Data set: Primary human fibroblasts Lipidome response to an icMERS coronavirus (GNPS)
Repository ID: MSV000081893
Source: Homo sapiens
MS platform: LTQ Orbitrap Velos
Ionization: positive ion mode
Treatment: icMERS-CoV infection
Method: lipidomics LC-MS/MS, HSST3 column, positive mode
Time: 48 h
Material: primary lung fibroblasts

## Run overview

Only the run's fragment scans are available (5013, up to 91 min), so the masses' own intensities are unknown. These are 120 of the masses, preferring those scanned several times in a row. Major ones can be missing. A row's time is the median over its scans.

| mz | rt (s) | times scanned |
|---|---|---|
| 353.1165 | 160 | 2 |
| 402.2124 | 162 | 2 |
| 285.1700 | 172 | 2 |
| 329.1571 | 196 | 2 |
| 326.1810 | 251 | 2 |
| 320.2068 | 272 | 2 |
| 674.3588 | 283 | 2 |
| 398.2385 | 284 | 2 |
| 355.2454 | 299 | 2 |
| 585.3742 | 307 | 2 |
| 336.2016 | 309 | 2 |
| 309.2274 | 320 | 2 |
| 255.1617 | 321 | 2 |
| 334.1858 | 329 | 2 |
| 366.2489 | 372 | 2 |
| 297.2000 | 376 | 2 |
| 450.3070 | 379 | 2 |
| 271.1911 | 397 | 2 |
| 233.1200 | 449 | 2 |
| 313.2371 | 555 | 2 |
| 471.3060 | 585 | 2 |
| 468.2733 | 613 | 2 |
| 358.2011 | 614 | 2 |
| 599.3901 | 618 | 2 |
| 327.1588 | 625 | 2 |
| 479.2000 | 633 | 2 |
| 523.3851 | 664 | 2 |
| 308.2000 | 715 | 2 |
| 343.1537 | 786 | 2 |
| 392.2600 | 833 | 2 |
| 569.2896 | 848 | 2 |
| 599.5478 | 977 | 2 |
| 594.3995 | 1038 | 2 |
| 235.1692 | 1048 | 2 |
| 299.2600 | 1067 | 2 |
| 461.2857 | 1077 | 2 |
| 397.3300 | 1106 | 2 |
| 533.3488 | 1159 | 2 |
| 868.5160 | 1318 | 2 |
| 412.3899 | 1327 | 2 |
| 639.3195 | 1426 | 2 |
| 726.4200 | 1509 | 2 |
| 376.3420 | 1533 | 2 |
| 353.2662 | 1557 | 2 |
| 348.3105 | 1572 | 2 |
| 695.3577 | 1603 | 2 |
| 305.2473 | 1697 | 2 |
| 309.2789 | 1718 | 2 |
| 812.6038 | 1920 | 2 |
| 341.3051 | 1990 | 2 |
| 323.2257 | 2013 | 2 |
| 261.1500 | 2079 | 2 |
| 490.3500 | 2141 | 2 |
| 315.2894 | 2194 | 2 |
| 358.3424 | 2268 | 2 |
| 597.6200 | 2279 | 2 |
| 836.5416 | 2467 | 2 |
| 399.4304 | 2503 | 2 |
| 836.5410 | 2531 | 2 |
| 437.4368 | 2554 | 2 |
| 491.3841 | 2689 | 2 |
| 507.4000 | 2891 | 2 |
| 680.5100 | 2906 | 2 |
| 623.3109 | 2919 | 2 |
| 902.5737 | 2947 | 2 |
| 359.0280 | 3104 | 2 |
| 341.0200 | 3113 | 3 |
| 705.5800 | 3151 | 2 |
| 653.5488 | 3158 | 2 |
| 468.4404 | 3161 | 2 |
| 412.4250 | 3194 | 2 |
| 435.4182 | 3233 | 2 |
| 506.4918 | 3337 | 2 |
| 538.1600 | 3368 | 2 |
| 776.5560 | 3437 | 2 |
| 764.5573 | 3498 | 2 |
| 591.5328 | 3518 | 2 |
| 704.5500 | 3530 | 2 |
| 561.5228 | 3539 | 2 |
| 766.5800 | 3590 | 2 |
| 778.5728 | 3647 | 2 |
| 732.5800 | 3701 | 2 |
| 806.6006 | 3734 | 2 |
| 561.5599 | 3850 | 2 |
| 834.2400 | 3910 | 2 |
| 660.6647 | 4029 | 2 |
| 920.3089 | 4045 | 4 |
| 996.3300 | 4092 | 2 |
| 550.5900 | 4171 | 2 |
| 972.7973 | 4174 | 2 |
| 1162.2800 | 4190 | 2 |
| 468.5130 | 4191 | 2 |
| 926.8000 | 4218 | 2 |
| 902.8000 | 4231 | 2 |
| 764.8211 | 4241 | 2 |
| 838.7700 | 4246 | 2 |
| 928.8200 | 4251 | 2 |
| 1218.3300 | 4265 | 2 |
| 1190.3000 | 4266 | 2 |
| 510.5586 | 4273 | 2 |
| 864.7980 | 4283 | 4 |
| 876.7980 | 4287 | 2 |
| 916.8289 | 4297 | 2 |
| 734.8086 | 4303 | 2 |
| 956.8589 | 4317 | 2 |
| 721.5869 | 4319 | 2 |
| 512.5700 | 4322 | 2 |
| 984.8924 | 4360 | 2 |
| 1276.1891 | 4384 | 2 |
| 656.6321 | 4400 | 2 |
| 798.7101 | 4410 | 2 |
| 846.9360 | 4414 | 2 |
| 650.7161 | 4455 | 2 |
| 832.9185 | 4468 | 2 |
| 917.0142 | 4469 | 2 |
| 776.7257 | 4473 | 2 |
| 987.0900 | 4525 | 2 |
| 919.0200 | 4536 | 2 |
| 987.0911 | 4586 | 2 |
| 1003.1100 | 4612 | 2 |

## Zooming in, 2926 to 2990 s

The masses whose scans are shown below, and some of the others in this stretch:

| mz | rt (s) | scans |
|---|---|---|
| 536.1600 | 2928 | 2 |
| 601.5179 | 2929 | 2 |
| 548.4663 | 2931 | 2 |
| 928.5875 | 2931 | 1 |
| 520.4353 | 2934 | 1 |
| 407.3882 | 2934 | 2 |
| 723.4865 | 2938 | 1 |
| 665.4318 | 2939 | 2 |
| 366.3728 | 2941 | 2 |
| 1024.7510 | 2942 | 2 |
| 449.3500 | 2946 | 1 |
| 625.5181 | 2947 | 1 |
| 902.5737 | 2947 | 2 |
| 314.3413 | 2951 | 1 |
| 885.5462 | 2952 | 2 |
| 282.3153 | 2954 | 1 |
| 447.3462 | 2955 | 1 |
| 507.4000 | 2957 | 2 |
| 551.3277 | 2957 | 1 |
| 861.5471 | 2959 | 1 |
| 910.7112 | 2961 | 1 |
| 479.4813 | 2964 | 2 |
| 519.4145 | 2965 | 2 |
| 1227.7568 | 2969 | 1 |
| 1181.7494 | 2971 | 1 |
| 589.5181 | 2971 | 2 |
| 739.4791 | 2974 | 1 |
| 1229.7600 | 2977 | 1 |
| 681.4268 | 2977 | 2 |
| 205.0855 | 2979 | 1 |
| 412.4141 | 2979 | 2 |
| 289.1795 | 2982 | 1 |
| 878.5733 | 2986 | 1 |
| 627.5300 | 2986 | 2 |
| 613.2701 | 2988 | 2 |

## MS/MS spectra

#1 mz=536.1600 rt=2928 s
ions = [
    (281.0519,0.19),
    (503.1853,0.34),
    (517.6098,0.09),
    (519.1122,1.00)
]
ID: Likely siloxane background ion. A better scan would help confirm this. (p = 0.93)

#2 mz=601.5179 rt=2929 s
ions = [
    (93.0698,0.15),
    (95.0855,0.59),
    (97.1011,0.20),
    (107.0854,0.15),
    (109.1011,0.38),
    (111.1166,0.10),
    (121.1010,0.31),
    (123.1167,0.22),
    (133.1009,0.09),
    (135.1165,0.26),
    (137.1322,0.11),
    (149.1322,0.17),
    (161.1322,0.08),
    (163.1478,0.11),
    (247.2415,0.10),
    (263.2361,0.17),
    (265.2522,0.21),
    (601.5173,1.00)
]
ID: Likely formula C39H70O5 ([M+H-H2O]+, ion C39H69O4+). (p = 0.84).
Peak formulas, by exact mass:
- 93.0698 C7H9+
- 95.0855 C7H11+
- 97.1011 C7H13+
- 107.0854 C8H11+
- 109.1011 C8H13+
- 111.1166 C8H15+
- 121.1010 C9H13+
- 123.1167 C9H15+
- 133.1009 C10H13+
- 135.1165 C10H15+
- 137.1322 C10H17+
- 149.1322 C11H17+
- 161.1322 C12H17+
- 163.1478 C12H19+
- 247.2415 C18H31+
- 263.2361 C18H31O+
- 265.2522 C18H33O+
- 601.5173 C39H69O4+ precursor

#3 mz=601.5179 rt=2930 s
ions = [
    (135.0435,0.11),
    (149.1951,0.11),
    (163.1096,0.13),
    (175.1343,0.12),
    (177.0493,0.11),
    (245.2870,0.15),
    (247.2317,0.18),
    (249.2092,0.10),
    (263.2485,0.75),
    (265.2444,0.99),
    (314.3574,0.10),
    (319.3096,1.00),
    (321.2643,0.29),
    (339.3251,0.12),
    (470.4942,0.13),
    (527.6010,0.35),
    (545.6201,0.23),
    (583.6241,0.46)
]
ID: Ion formula C39H69O4+; adduct and structure open. A better scan would help confirm this.

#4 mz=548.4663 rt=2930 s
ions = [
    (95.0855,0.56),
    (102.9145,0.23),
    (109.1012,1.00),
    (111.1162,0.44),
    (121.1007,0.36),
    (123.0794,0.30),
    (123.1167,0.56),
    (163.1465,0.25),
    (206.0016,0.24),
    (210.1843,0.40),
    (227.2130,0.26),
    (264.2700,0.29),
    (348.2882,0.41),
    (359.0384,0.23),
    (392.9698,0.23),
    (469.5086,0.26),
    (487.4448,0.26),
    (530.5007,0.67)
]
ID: Tentative composition C34H62NO4+. (p = 0.59).
Peak formulas, by exact mass:
- 95.0855 C7H11+
- 109.1012 C8H13+
- 111.1162 C8H15+
- 121.1007 C9H13+
- 123.0794 C8H11O+
- 123.1167 C9H15+
- 163.1465 C12H19+
- 210.1843 C13H24NO+
- 264.2700 C18H34N+
- 348.2882 C22H38NO2+

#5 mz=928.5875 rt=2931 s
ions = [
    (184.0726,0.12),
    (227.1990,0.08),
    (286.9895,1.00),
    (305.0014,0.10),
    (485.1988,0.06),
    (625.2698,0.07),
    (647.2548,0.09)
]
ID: A weak lead: PI 40:6, C49H83O13P, [M+NH4]+. A better scan would help confirm this. (p = 0.69).
Peak formulas, by exact mass:
- 184.0726 C5H15NO4P+
- 227.1990 C14H27O2+

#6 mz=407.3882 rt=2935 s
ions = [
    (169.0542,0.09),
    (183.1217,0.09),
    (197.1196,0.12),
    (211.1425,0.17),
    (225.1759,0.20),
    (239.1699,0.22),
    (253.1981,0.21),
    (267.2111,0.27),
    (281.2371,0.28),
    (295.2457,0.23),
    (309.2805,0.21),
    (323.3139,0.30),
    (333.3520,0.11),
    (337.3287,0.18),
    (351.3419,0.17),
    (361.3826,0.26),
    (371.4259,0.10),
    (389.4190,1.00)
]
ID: Ion formula C27H51O2+; adduct and structure open. A better scan would help confirm this. Much of the strong signal is not assigned to this ion.

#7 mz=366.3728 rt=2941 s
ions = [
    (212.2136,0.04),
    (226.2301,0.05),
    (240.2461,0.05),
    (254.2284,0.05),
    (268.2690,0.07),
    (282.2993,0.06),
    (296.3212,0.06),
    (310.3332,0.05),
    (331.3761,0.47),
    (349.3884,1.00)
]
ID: Ion formula C24H48NO+; adduct and structure open. A better scan would help confirm this. Much of the strong signal is not assigned to this ion.

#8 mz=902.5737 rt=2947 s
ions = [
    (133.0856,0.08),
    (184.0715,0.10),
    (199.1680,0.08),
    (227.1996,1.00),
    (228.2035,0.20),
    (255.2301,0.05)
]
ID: Likely the lipid PI 38:5 (C47H81O13P, [M+NH4]+). This ion alone may not settle the call. (p = 0.76).
Peak formulas, by exact mass:
- 184.0715 C5H15NO4P+
- 199.1680 C12H23O2+
- 227.1996 C14H27O2+
- 255.2301 C16H31O2+

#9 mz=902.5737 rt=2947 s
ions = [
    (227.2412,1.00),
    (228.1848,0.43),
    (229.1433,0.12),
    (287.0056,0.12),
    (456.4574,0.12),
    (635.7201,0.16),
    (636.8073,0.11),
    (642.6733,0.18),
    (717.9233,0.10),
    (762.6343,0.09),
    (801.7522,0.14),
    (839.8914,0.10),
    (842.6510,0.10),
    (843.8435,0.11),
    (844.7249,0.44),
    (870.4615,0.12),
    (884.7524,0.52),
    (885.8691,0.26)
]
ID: Tentative composition C47H85NO13P+. Much of the strong signal is not assigned to this ion.

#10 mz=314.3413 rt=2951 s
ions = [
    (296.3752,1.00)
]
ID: Tentative composition C20H44NO+. A better scan would help confirm this.

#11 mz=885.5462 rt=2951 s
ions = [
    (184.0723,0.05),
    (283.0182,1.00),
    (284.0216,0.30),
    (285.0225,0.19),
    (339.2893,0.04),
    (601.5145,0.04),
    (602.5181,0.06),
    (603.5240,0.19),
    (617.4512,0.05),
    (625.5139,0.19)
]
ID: Tentative composition C47H82O13P+.

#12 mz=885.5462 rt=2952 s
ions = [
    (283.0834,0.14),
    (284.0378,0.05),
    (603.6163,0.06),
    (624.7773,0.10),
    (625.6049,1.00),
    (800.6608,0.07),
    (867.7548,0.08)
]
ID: Tentative composition C47H82O13P+. This ion alone may not settle the call. Much of the strong signal is not assigned to this ion.

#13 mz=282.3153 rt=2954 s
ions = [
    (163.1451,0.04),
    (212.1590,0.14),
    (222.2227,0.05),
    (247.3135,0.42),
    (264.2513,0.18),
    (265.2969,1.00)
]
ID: Tentative composition C19H40N+. A better scan would help confirm this.

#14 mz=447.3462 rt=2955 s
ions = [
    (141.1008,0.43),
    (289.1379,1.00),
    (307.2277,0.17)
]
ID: Tentative composition C28H47O4+. Much of the strong signal is not assigned to this ion.

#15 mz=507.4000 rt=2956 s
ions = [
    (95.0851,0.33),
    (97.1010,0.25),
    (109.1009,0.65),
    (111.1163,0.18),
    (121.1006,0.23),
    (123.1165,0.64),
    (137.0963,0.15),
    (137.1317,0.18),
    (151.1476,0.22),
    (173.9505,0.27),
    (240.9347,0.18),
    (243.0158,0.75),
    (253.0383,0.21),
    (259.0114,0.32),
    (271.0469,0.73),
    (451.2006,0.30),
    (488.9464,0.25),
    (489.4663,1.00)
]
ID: Low-mass fragments fit 151.1476 C11H19+, 123.1165 C9H15+, 121.1006 C9H13+, 111.1163 C8H15+, 109.1009 C8H13+, 97.1010 C7H13+, 95.0851 C7H11+. Formula: undetermined. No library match.

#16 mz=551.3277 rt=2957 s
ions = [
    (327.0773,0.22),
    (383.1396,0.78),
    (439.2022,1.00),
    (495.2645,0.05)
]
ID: [M+H]+ of C34H47O4P; a weak lead is bis(2,4-ditert-butylphenyl) phenyl phosphate, CC(C)(C)c1ccc(OP(=O)(Oc2ccccc2)Oc2ccc(C(C)(C)C)cc2C(C)(C)C)c(C(C)(C)C)c1 or something close to it. (p = 0.52).
Peak formulas, by exact mass:
- 327.0773 C18H16O4P+
- 383.1396 C22H24O4P+ (C12H24 lost)
- 439.2022 C26H32O4P+ (C8H16 lost)
- 495.2645 C30H40O4P+ (C4H8 lost)
Candidates for C34H47O4P [M+H]+, with the chance of each:
- bis(2,4-ditert-butylphenyl) phenyl phosphate, CC(C)(C)c1ccc(OP(=O)(Oc2ccccc2)Oc2ccc(C(C)(C)C)cc2C(C)(C)C)c(C(C)(C)C)c1 (0.33)
- something else (0.67)

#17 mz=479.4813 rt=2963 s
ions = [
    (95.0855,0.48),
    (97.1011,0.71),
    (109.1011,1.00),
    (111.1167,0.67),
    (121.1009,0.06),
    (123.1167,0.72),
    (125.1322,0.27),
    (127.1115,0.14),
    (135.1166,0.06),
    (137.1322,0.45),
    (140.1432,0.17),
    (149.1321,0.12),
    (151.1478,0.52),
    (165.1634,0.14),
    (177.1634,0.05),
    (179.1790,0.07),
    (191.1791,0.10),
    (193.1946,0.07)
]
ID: Low-mass fragments fit 165.1634 C12H21+, 151.1478 C11H19+, 149.1321 C11H17+, 140.1432 C9H18N+, 137.1322 C10H17+, 135.1166 C10H15+, 125.1322 C9H17+, 123.1167 C9H15+, 121.1009 C9H13+, 111.1167 C8H15+, 109.1011 C8H13+, 97.1011 C7H13+, 95.0855 C7H11+. Formula: undetermined. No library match.

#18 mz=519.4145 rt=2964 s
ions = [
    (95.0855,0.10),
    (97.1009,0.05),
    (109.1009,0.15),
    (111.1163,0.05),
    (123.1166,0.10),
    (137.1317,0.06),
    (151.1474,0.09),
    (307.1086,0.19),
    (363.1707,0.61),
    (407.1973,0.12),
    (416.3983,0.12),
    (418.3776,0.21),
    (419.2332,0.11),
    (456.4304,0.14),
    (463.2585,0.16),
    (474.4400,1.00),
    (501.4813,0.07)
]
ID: Low-mass fragments fit 123.1166 C9H15+, 109.1009 C8H13+, 97.1009 C7H13+, 95.0855 C7H11+. Formula: undetermined. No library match.

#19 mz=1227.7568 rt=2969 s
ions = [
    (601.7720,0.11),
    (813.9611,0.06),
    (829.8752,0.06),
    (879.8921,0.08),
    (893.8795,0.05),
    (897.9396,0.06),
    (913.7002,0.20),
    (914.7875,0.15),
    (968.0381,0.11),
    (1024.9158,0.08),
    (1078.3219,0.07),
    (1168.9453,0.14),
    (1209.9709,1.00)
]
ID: Tentative composition C60H111N2O23+. This ion alone may not settle the call. Much of the strong signal is not assigned to this ion.

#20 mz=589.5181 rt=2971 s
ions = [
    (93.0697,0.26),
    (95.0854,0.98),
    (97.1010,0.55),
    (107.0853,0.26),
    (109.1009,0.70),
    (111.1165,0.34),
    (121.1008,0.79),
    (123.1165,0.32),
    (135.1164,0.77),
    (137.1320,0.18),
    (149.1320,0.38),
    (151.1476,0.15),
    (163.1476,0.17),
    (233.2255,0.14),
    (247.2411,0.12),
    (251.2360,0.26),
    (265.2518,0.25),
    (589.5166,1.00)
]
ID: Likely formula C38H70O5 ([M+H-H2O]+, ion C38H69O4+). (p = 0.94). Likely class: Glycerolipids.
Peak formulas, by exact mass:
- 93.0697 C7H9+
- 95.0854 C7H11+
- 97.1010 C7H13+
- 107.0853 C8H11+
- 109.1009 C8H13+
- 111.1165 C8H15+
- 121.1008 C9H13+
- 123.1165 C9H15+
- 135.1164 C10H15+
- 137.1320 C10H17+
- 149.1320 C11H17+
- 151.1476 C11H19+
- 163.1476 C12H19+
- 233.2255 C17H29+
- 247.2411 C18H31+
- 251.2360 C17H31O+
- 265.2518 C18H33O+
- 589.5166 C38H69O4+ precursor

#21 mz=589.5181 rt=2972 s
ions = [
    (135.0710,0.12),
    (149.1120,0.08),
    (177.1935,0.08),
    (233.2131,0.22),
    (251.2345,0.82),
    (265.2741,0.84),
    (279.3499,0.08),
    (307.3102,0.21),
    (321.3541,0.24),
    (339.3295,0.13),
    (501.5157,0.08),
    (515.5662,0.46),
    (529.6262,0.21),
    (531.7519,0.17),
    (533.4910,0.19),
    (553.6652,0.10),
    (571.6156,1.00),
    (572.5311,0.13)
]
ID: Tentative composition C38H69O4+.

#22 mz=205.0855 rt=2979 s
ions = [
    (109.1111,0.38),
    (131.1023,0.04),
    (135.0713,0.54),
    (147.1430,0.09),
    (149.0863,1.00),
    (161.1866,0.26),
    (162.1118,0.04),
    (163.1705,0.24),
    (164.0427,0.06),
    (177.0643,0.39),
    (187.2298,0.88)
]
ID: Ion formula C12H13O3+; adduct and structure open. A better scan would help confirm this. Much of the strong signal is not assigned to this ion.

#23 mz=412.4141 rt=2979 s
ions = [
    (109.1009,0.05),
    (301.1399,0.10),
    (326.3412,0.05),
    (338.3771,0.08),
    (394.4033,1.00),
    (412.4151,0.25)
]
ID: Ion C26H54NO2+; neutral C26H53NO2, RDBE 1; structure open.
Peak formulas, by exact mass:
- 109.1009 C8H13+
- 326.3412 C21H44NO+ (C5H10O lost)
- 338.3771 C23H48N+ (C3H6O2 lost)
- 394.4033 C26H52NO+ (H2O lost)
- 412.4151 C26H54NO2+ precursor

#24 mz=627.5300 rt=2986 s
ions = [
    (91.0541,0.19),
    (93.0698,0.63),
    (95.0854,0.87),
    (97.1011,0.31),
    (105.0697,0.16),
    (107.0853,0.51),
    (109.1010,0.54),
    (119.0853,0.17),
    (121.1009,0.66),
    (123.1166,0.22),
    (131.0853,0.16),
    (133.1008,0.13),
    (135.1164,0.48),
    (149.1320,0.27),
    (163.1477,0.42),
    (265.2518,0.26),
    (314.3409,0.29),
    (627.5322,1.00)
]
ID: Low-mass fragments fit 163.1477 C12H19+, 149.1320 C11H17+, 135.1164 C10H15+, 133.1008 C10H13+, 131.0853 C10H11+, 123.1166 C9H15+, 121.1009 C9H13+, 119.0853 C9H11+, 109.1010 C8H13+, 107.0853 C8H11+, 105.0697 C8H9+, 97.1011 C7H13+, 95.0854 C7H11+, 93.0698 C7H9+, 91.0541 C7H7+. Often a marker: 91.0541 (benzyl or tropylium); isomers are possible. Candidate ion formulas, none certain: C41H71O4+ 0.16. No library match.

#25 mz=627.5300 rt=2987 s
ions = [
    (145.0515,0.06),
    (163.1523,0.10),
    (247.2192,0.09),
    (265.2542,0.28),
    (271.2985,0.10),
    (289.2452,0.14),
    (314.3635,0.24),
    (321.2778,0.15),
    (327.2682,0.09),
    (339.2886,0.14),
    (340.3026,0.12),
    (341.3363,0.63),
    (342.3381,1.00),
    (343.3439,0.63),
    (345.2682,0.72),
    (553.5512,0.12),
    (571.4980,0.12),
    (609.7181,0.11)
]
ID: Ion formula C41H71O4+; adduct and structure open. A better scan would help confirm this. Much of the strong signal is not assigned to this ion.

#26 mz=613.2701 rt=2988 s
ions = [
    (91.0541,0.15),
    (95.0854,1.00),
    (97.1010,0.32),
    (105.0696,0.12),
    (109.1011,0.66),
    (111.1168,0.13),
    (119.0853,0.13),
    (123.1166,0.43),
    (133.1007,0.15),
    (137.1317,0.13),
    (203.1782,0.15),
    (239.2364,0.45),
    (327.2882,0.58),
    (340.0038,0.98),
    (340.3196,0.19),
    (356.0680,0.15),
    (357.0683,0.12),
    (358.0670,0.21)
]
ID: Low-mass fragments fit 133.1007 C10H13+, 123.1166 C9H15+, 119.0853 C9H11+, 111.1168 C8H15+, 109.1011 C8H13+, 105.0696 C8H9+, 97.1010 C7H13+, 95.0854 C7H11+, 91.0541 C7H7+. Formula: undetermined. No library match.

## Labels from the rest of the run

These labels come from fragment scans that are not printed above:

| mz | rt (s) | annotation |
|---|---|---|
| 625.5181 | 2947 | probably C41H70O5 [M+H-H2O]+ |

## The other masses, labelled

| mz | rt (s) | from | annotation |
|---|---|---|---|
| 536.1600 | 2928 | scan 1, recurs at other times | probably a siloxane background ion (perhaps background, or a peak's tail) |
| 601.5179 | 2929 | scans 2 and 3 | probably C39H70O5 [M+H-H2O]+ |
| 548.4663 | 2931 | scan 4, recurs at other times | tentatively C34H62NO4+ (perhaps background, or a peak's tail) |
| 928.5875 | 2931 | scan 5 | tentatively PI 40:6, C49H83O13P [M+NH4]+ |
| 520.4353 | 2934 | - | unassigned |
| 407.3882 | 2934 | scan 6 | probably C27H51O2+ (the spectrum may be mixed) |
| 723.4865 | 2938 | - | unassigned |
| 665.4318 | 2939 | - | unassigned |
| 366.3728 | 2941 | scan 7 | probably C24H48NO+ (the spectrum may be mixed) |
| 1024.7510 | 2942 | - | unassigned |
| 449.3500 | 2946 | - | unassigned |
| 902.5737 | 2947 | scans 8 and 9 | likely PI 38:5, C47H81O13P [M+NH4]+ |
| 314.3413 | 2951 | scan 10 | tentatively C20H44NO+ |
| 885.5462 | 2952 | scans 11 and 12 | tentatively C47H82O13P+ |
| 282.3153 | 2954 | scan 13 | tentatively C19H40N+ |
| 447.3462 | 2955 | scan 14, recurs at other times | tentatively C28H47O4+ (the spectrum may be mixed) (perhaps background, or a peak's tail) |
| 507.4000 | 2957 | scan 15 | unassigned |
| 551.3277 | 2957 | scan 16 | tentatively bis(2,4-ditert-butylphenyl) phenyl phosphate or an isomer, C34H47O4P [M+H]+, usually a lab contaminant |
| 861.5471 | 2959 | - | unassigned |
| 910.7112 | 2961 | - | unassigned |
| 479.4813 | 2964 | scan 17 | unassigned |
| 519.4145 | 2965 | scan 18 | unassigned |
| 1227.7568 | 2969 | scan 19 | tentatively C60H111N2O23+ (the spectrum may be mixed) |
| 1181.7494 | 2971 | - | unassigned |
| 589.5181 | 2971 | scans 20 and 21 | probably C38H70O5 [M+H-H2O]+ |
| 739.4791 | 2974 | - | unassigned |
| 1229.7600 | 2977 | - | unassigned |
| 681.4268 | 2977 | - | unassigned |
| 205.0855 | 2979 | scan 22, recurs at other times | probably C12H13O3+ (the spectrum may be mixed) (perhaps background, or a peak's tail) |
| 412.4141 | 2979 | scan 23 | C26H54NO2+ |
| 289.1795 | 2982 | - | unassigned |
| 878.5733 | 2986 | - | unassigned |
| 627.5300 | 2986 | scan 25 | probably C41H71O4+ (the spectrum may be mixed) |
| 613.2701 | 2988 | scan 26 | unassigned |